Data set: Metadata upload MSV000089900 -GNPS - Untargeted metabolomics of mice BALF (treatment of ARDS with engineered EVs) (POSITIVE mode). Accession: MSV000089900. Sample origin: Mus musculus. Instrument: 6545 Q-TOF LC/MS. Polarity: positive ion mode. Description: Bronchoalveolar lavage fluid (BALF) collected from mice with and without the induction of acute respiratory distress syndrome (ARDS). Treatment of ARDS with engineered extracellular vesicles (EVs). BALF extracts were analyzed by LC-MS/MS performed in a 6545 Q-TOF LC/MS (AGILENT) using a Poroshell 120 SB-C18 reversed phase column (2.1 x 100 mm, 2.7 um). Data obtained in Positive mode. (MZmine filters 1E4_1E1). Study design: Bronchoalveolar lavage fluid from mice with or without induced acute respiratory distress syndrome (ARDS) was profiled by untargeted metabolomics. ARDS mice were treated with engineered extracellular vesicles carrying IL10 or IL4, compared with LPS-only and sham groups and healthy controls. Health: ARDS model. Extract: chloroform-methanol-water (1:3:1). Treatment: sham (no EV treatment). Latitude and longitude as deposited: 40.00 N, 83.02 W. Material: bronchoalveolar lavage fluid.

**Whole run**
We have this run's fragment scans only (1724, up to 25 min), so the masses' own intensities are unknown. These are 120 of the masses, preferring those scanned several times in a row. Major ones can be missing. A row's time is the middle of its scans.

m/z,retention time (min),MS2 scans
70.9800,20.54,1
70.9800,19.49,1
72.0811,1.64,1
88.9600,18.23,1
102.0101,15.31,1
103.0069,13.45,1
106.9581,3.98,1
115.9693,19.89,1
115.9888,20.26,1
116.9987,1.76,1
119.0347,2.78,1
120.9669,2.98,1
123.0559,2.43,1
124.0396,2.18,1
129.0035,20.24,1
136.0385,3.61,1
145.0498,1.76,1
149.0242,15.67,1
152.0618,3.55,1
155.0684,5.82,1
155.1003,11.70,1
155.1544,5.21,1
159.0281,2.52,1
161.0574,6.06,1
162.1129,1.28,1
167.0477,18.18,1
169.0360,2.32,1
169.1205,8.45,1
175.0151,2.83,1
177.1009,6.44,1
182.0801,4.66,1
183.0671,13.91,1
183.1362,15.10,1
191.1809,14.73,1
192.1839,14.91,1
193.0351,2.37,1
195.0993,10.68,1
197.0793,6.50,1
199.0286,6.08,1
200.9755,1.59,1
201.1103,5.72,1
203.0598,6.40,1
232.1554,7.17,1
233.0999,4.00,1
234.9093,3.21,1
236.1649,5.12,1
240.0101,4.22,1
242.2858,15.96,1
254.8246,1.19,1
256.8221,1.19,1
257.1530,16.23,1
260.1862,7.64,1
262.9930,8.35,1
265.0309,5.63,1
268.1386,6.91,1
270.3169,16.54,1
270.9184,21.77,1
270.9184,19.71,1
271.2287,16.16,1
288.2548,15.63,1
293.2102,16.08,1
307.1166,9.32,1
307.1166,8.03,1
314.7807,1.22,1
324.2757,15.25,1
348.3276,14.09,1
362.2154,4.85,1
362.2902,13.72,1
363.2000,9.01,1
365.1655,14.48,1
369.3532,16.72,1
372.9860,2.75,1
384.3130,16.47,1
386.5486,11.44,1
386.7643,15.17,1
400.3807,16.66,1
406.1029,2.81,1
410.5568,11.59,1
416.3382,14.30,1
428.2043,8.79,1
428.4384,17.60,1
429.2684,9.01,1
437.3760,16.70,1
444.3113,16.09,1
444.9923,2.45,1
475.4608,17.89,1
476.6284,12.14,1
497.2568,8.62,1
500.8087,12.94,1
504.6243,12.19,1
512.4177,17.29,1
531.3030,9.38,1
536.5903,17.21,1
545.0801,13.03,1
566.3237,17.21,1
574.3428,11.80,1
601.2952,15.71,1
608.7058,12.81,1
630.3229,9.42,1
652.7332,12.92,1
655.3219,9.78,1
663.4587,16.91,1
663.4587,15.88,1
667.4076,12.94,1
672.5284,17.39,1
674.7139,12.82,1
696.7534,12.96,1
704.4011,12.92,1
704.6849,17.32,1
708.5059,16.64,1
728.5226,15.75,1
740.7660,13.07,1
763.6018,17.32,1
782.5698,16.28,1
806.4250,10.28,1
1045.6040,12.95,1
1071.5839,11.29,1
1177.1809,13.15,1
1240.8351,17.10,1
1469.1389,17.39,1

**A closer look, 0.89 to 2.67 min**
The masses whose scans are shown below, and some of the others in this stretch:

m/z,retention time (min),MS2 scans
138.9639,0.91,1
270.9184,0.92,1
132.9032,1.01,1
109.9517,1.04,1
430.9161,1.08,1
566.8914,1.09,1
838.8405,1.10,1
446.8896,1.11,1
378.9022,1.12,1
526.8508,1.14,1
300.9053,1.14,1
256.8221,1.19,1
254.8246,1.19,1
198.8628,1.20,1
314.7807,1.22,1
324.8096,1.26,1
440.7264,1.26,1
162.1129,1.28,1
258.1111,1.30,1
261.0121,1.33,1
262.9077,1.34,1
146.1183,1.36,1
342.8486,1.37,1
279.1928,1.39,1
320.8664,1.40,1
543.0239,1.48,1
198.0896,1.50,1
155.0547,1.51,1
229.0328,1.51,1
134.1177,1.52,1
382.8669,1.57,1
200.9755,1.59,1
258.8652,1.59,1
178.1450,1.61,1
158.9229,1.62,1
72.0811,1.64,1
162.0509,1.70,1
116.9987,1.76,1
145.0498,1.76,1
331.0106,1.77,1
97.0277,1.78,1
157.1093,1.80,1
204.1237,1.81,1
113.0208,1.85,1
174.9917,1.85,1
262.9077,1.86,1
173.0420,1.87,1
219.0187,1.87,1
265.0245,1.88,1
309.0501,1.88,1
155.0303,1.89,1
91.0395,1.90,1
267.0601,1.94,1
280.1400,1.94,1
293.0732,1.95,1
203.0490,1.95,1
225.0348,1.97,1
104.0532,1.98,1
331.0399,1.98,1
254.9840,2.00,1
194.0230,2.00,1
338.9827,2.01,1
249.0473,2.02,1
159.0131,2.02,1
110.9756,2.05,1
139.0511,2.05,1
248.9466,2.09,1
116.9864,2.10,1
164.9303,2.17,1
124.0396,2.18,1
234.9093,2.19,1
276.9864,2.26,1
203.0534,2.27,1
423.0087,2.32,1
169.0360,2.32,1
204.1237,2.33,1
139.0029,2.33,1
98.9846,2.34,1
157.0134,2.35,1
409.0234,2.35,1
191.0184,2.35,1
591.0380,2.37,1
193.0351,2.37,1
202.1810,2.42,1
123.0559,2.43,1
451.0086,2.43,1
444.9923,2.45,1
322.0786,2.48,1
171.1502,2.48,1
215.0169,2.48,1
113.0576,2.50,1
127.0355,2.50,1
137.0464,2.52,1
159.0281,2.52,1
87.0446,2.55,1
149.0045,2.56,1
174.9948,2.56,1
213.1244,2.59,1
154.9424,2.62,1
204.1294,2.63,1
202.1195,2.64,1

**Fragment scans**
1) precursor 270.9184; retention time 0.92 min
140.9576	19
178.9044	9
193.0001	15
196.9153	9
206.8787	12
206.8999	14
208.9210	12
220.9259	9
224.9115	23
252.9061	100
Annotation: Reads as inorganic or metal-containing ion. Confidence 0.65.

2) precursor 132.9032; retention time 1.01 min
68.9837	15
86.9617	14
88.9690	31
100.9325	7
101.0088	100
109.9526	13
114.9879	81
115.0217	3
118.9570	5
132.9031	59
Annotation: Reads as inorganic or metal-containing ion. Confidence 0.80.

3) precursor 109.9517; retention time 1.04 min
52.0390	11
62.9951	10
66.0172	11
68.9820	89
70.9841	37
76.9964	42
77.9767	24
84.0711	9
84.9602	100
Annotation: Reads as inorganic or metal-containing ion. Confidence 0.65.

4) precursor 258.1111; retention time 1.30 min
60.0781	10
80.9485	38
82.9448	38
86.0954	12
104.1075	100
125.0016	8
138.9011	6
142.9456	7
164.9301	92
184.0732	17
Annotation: The ion is C8H21NO6P+. This scan alone may not settle the call. Much of the strong signal is not assigned to this ion.

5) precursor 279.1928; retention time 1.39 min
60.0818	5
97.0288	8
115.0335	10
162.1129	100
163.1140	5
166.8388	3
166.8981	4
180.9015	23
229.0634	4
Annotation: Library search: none. Ranked ion formulas (unconfirmed): C12H27N2O5+, score 0.23.

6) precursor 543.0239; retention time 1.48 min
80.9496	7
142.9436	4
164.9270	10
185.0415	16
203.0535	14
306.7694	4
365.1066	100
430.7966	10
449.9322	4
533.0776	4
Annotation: Reads as inorganic or metal-containing ion. Confidence 0.65.

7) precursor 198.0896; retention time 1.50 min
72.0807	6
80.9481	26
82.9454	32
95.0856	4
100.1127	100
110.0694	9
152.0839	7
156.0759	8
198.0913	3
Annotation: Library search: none. No confident formula. Mass differences fit H3PO4 to 100.1127.

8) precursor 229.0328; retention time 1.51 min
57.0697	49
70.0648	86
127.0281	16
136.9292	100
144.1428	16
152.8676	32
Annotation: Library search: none. No confident formula.

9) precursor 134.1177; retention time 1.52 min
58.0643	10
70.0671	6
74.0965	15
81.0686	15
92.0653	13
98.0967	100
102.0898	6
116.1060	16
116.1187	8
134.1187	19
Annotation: [M+H]+ of C6H15NO2, probably Diisopropanolamine, CC(O)CNCC(C)O. This scan alone may not settle the call. Confidence 0.84.
Structure candidates for C6H15NO2 [M+H]+, most likely first: 84% Diisopropanolamine, CC(O)CNCC(C)O; 16% something else
Peak assignments: 134.1187 C6H16NO2+ precursor; 98.0967 C6H12N+ (loss of 2 H2O); 74.0965 C4H12N+ (loss of C2H4O2); 58.0643 C3H8N+ (loss of C3H8O2)

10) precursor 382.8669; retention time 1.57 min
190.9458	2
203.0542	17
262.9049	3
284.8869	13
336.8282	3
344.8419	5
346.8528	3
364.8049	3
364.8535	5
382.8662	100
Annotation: Reads as inorganic or metal-containing ion. Confidence 0.65.

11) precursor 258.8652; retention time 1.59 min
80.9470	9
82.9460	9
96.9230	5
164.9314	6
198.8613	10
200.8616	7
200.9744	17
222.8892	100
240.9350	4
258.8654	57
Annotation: Reads as inorganic or metal-containing ion. Confidence 0.80.

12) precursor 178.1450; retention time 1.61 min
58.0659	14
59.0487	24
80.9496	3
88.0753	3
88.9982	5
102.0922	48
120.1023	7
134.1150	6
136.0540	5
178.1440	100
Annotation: The ion is C8H20NO3+. Confidence 1.00.
Structure candidates for C8H20NO3 [M]+, most likely first: 46% bis(2-hydroxyethyl)-(3-hydroxypropyl)-methylazanium, C[N+](CCO)(CCO)CCCO; 19% bis(2-hydroxyethyl)-(2-methoxyethyl)-methylazanium, COCC[N+](C)(CCO)CCO; 35% something else
Peak assignments: 178.1440 C8H20NO3+ precursor; 120.1023 C5H14NO2+ (loss of C3H6O); 102.0922 C5H12NO+ (loss of C3H8O2); 88.0753 C4H10NO+ (loss of C4H10O2); 59.0487 C3H7O+ (loss of C5H13NO2); 58.0659 C3H8N+ (loss of C5H12O3)

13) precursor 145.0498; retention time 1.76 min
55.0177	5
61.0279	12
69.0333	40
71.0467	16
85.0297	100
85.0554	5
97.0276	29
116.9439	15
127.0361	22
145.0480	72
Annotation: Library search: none. No confident formula.

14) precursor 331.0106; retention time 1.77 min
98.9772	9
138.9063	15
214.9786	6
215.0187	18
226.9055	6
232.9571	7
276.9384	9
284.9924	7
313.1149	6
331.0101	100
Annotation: Reads as inorganic or metal-containing ion. Confidence 0.65.

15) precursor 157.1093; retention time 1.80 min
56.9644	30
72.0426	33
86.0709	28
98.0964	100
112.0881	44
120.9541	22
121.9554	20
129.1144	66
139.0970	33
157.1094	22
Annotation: Ion formula probably C6H13N4O+.

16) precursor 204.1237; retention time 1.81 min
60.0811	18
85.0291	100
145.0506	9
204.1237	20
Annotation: The ion is C9H18NO4+. Confidence 1.00.
Peak assignments: 204.1237 C9H18NO4+ precursor; 145.0506 C6H9O4+ (loss of C3H9N); 85.0291 C4H5O2+ (loss of C5H13NO2); 60.0811 C3H10N+ (loss of C6H8O4)

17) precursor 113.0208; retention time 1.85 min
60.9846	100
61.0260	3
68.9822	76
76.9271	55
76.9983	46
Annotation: Reads as inorganic or metal-containing ion. Confidence 0.65.

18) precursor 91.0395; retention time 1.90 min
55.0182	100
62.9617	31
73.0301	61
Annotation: C3H7O3+; most likely C3H6O3 as [M+H]+. No structure assigned. Confidence 0.99.
Structure candidates for C3H6O3 [M+H]+, most likely first: 9% Lactic acid, CC(O)C(=O)O; 5% 3-hydroxypropionic acid, O=C(O)CCO; 5% Glyceraldehyde, O=CC(O)CO; 3% cyclopropane-1,2,3-triol, OC1C(O)C1O (in silico); 78% something else
Peak assignments: 55.0182 C3H3O+ (loss of 2 H2O)

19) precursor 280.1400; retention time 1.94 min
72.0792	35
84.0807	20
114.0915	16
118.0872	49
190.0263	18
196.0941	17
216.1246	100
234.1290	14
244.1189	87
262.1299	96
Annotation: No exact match. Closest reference: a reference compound, CC(C)(C)C(N)C(=O)OCC(=O)C(O)C(O)C(O)CO ([M+H]+ 294.1547), shifted by -14.0157 (-CH2). That gives C11H21NO7 ([M+H]+). The scaffold is a hypothesis.
Peak assignments: 262.1299 C11H20NO6+ (loss of H2O); 244.1189 C11H18NO5+ (loss of 2 H2O); 216.1246 C10H18NO4+ (loss of CH2O2 + H2O); 118.0872 C5H12NO2+ (loss of C6H10O5); 114.0915 C6H12NO+ (loss of C5H10O6); 84.0807 C5H10N+ (loss of C6H12O7)

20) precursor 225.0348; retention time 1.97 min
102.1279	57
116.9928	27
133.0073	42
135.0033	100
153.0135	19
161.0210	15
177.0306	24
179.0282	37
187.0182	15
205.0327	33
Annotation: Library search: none. No confident formula. Mass differences fit CH2O2 to 179.0282, CH4S to 177.0306.

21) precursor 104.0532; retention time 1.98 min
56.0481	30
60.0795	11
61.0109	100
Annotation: The ion is C4H10NS+. This scan alone may not settle the call. Confidence 0.98.
Peak assignments: 61.0109 C2H5S+ (loss of C2H5N)

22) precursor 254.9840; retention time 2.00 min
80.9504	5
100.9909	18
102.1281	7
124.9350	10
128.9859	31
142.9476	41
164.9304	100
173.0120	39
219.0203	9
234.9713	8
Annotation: Reads as inorganic or metal-containing ion. Confidence 0.80.

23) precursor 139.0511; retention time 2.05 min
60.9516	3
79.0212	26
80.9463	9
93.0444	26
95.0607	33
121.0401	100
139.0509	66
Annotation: C6H6N2O2, seen as [M+H]+. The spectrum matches Urocanic acid, O=C(O)C=Cc1cnc[nH]1 (MSI level 2).
Peak assignments: 139.0509 C6H7N2O2+ precursor; 121.0401 C6H5N2O+ (loss of H2O); 95.0607 C5H7N2+ (loss of CO2); 93.0444 C5H5N2+ (loss of CH2O2)

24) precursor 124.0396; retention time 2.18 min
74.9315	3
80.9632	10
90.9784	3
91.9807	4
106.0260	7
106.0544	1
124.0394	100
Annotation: Ion formula probably C6H6NO2+.

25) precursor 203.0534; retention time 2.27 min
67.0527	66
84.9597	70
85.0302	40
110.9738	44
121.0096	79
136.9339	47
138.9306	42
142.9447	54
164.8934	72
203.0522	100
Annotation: Ion formula probably C6H12NaO6+. The call may need more than this one scan. Much of the strong signal is not assigned to this ion.

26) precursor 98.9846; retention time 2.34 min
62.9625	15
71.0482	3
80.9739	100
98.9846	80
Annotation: Ion formula probably C2H4KO2+. Confidence 0.65.
Structure candidates for C2H4O2 [M+K]+, most likely first: 27% acetate, CC(=O)O; 73% something else
Peak assignments: 98.9846 C2H4KO2+ precursor; 80.9739 C2H2KO+ (loss of H2O); 62.9625 C2K+ (loss of 2 H2O)

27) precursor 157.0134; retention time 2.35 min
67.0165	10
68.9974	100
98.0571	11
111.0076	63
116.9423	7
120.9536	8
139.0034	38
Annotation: The ion is C6H5O5+. May be an in-source fragment. Confidence 1.00.
Peak assignments: 111.0076 C5H3O3+ (loss of CH2O2); 68.9974 C3HO2+ (loss of C3H4O3)

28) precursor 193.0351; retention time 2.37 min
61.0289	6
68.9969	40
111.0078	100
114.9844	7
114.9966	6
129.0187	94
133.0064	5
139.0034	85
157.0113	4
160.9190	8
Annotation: Citric acid, C6H8O7, [M+H]+, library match (level 2). SMILES O=C(O)CC(O)(CC(=O)O)C(=O)O.
Peak assignments: 129.0187 C5H5O4+ (loss of CH2O2 + H2O); 111.0078 C5H3O3+; 68.9969 C3HO2+ (loss of C3H8O5)

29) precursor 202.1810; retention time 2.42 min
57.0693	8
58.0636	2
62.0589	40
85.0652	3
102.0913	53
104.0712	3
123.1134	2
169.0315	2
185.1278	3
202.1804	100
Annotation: [M+H]+, C11H23NO2, OCCN1C(C)(C)CC(O)CC1(C)C, 4-Hydroxy-1-(2-hydroxyethyl)-2,2,6,6-tetramethylpiperidine [level 2].
Peak assignments: 202.1804 C11H24NO2+ precursor; 102.0913 C5H12NO+ (loss of C6H12O); 85.0652 C5H9O+ (loss of C6H15NO); 57.0693 C4H9+ (loss of C7H15NO2)

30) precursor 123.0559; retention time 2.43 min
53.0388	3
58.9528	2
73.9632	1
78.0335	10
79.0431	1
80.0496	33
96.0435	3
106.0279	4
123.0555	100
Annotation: [M+H]+, C6H6N2O, NC(=O)c1cccnc1, Nicotinamide [level 2].
Peak assignments: 123.0555 C6H7N2O+ precursor; 80.0496 C5H6N+ (loss of HNCO); 78.0335 C5H4N+ (loss of CH3NO); 53.0388 C4H5+ (loss of C2H2N2O)

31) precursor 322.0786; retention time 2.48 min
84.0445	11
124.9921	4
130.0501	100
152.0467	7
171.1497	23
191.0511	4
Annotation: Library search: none. No confident formula.

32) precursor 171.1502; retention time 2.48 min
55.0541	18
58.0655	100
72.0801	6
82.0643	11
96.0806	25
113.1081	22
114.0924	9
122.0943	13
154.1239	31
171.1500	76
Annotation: The ion is C9H19N2O+. Confidence 1.00.
Peak assignments: 171.1500 C9H19N2O+ precursor; 154.1239 C9H16NO+ (loss of NH3); 114.0924 C6H12NO+ (loss of C3H7N); 113.1081 C6H13N2+ (loss of C3H6O); 96.0806 C6H10N+ (loss of C3H9NO); 72.0801 C4H10N+ (loss of C5H9NO); 58.0655 C3H8N+ (loss of C6H11NO); 55.0541 C4H7+ (loss of C5H12N2O)

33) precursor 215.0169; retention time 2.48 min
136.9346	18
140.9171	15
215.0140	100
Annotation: Reads as inorganic or metal-containing ion. This scan alone may not settle the call. Confidence 0.78.

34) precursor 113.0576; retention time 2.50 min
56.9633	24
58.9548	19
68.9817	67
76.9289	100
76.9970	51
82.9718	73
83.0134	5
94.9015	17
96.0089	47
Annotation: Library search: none. No confident formula.

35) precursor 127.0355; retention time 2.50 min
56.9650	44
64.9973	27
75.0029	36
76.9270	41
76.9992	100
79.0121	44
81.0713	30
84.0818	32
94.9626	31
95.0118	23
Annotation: Reads as magnesium adduct ion (MgC3H7N2O2+). This scan alone may not settle the call. Confidence 0.69.

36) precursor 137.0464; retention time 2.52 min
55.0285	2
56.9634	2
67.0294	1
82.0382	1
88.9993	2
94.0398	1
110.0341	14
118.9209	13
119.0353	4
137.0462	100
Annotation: C5H5N4O+; most likely C5H4N4O as [M+H]+. No structure assigned.

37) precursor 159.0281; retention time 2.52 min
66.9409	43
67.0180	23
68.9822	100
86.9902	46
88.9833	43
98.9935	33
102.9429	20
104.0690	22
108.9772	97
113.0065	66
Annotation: Appears at about the same time as scan 36, and together they fit one molecule, C5H4N4O, as [M+H]+ there and [M+Na]+ here. So this ion is probably C5H4N4NaO+.

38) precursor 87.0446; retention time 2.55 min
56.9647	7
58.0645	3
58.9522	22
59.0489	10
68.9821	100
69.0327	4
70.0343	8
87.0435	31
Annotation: Ion formula probably C4H7O2+. Much of the strong signal is not assigned to this ion.

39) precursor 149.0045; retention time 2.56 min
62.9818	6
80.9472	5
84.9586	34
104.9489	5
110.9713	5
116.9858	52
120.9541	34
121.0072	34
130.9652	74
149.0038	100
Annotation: Reads as inorganic or metal-containing ion. Confidence 0.80.

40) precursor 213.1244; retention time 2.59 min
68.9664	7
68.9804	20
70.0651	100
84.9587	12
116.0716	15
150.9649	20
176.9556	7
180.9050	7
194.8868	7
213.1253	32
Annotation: C10H17N2O3+; most likely C10H16N2O3 as [M+H]+. No structure assigned. Confidence 0.92.
Structure candidates for C10H16N2O3 [M+H]+, most likely first: 29% Pro-Pro, O=C(O)C1CCCN1C(=O)C1CCCN1; 71% something else
Peak assignments: 213.1253 C10H17N2O3+ precursor; 116.0716 C5H10NO2+ (loss of C5H7NO); 70.0651 C4H8N+ (loss of C6H9NO3)

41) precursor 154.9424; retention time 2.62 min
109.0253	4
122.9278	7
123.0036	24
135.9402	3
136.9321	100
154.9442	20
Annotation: Reads as inorganic or metal-containing ion. Confidence 0.80.

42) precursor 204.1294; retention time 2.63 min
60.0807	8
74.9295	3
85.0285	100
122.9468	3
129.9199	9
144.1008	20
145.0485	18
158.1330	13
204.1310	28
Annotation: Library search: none. No confident formula.

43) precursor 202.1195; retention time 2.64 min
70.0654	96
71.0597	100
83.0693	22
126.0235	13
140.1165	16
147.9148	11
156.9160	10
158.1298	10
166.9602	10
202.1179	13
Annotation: [M+H]+ of C8H15N3O3, probably 2-Oxo-5-(3,3-dimethylguanidine-1-yl)pentanoic acid, CN(C)C(N)=NCCCC(=O)C(=O)O. Confidence 0.71.
Structure candidates for C8H15N3O3 [M+H]+, most likely first: 71% 2-Oxo-5-(3,3-dimethylguanidine-1-yl)pentanoic acid, CN(C)C(N)=NCCCC(=O)C(=O)O; 29% something else
Peak assignments: 202.1179 C8H16N3O3+ precursor; 158.1298 C7H16N3O+ (loss of CO2); 71.0597 C3H7N2+ (loss of C5H9NO3); 70.0654 C4H8N+ (loss of C4H8N2O3)

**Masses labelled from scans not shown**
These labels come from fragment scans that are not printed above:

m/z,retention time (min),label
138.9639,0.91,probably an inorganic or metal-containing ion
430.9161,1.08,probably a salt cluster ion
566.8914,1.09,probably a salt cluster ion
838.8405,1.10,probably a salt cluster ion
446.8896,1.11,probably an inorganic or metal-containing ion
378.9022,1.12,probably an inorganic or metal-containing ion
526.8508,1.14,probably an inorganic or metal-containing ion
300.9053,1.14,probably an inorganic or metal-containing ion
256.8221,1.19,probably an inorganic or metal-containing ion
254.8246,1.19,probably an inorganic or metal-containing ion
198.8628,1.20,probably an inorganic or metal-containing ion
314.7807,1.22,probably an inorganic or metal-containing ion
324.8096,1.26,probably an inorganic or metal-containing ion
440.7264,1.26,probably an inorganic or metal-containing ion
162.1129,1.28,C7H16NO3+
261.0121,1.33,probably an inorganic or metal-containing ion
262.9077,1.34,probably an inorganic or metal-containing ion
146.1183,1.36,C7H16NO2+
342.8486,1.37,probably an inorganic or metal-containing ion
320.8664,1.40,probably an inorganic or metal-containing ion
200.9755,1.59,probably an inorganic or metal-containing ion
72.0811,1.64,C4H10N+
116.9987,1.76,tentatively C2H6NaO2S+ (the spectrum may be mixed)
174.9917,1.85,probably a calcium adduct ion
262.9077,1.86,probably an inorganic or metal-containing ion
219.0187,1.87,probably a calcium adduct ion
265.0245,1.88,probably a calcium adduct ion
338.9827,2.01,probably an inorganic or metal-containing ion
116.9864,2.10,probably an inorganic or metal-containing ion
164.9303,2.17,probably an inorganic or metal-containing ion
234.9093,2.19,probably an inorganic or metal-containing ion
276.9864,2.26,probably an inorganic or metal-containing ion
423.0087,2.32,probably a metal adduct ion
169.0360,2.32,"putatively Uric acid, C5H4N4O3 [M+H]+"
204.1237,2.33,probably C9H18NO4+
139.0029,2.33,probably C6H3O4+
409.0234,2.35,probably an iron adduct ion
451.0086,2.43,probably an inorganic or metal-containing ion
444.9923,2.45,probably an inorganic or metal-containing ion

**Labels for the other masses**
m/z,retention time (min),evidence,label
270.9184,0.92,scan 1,probably an inorganic or metal-containing ion
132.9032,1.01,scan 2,probably an inorganic or metal-containing ion
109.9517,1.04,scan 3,probably an inorganic or metal-containing ion
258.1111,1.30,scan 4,probably C8H21NO6P+ (the spectrum may be mixed)
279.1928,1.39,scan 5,unlabelled
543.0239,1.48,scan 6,probably an inorganic or metal-containing ion
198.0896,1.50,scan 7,unlabelled
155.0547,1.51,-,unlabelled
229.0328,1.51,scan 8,unlabelled
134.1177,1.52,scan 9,"likely Diisopropanolamine, C6H15NO2 [M+H]+, usually a lab contaminant"
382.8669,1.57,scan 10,probably an inorganic or metal-containing ion
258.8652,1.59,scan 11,probably an inorganic or metal-containing ion
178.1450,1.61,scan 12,C8H20NO3+
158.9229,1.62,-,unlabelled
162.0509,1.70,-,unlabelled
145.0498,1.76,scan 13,unlabelled
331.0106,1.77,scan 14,probably an inorganic or metal-containing ion
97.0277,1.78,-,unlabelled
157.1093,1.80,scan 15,tentatively C6H13N4O+
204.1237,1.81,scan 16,C9H18NO4+
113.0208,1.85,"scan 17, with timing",probably [M+Na]+ of the molecule that gives 91.0395 (C3H6O3)
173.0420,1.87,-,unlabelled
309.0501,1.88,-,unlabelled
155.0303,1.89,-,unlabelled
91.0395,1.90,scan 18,probably C3H6O3 [M+H]+
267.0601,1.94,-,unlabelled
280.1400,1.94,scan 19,probably C11H21NO7 [M+H]+
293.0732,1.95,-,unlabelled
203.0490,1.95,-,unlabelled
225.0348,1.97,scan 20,unlabelled
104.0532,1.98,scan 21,probably C4H10NS+
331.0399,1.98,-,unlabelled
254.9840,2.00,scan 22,probably an inorganic or metal-containing ion
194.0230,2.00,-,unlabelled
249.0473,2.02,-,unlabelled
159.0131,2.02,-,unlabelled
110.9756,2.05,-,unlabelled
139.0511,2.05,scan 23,"putatively Urocanic acid, C6H6N2O2 [M+H]+"
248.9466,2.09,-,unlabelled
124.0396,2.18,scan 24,tentatively C6H6NO2+
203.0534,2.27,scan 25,tentatively C6H12NaO6+ (the spectrum may be mixed)
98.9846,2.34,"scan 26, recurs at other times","tentatively C2H4KO2+ (perhaps background, or a peak's tail)"
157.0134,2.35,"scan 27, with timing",probably [M+H-2H2O]+ of the molecule that gives 193.0351 (putatively Citric acid)
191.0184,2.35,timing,probably [M+Na]+ of the molecule that gives 169.0360 (putatively Uric acid)
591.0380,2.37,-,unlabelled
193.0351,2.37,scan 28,"putatively Citric acid, C6H8O7 [M+H]+"
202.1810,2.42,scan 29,"putatively 4-Hydroxy-1-(2-hydroxyethyl)-2,2,6,6-tetramethylpiperidine, C11H23NO2 [M+H]+, usually a lab contaminant"
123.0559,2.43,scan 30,"putatively Nicotinamide, C6H6N2O [M+H]+"
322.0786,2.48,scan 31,unlabelled
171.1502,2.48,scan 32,C9H19N2O+
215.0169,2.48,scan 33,probably an inorganic or metal-containing ion
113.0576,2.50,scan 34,unlabelled
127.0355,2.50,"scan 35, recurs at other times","probably a magnesium adduct ion (perhaps background, or a peak's tail)"
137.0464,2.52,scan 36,probably C5H4N4O [M+H]+
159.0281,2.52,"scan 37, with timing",probably [M+Na]+ of the molecule that gives 137.0464 (C5H4N4O)
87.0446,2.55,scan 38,tentatively C4H7O2+ (the spectrum may be mixed)
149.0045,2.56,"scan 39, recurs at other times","probably an inorganic or metal-containing ion (perhaps background, or a peak's tail)"
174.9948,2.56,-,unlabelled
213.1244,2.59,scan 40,probably C10H16N2O3 [M+H]+
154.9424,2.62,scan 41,probably an inorganic or metal-containing ion
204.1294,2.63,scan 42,unlabelled
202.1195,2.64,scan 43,"likely 2-Oxo-5-(3,3-dimethylguanidine-1-yl)pentanoic acid, C8H15N3O3 [M+H]+"

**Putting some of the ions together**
- At 1.90 min, 2 masses probably come from one molecule, C3H6O3: 91.0395 [M+H]+ and 113.0208 [M+Na]+.
- At 2.32 min, 2 masses probably come from one molecule, putatively Uric acid (C5H4N4O3): 169.0360 [M+H]+ and 191.0184 [M+Na]+.
- At 2.37 min, 2 masses probably come from one molecule, putatively Citric acid (C6H8O7): 193.0351 [M+H]+ and 157.0134 [M+H-2H2O]+.
- At 2.52 min, 2 masses probably come from one molecule, C5H4N4O: 137.0464 [M+H]+ and 159.0281 [M+Na]+.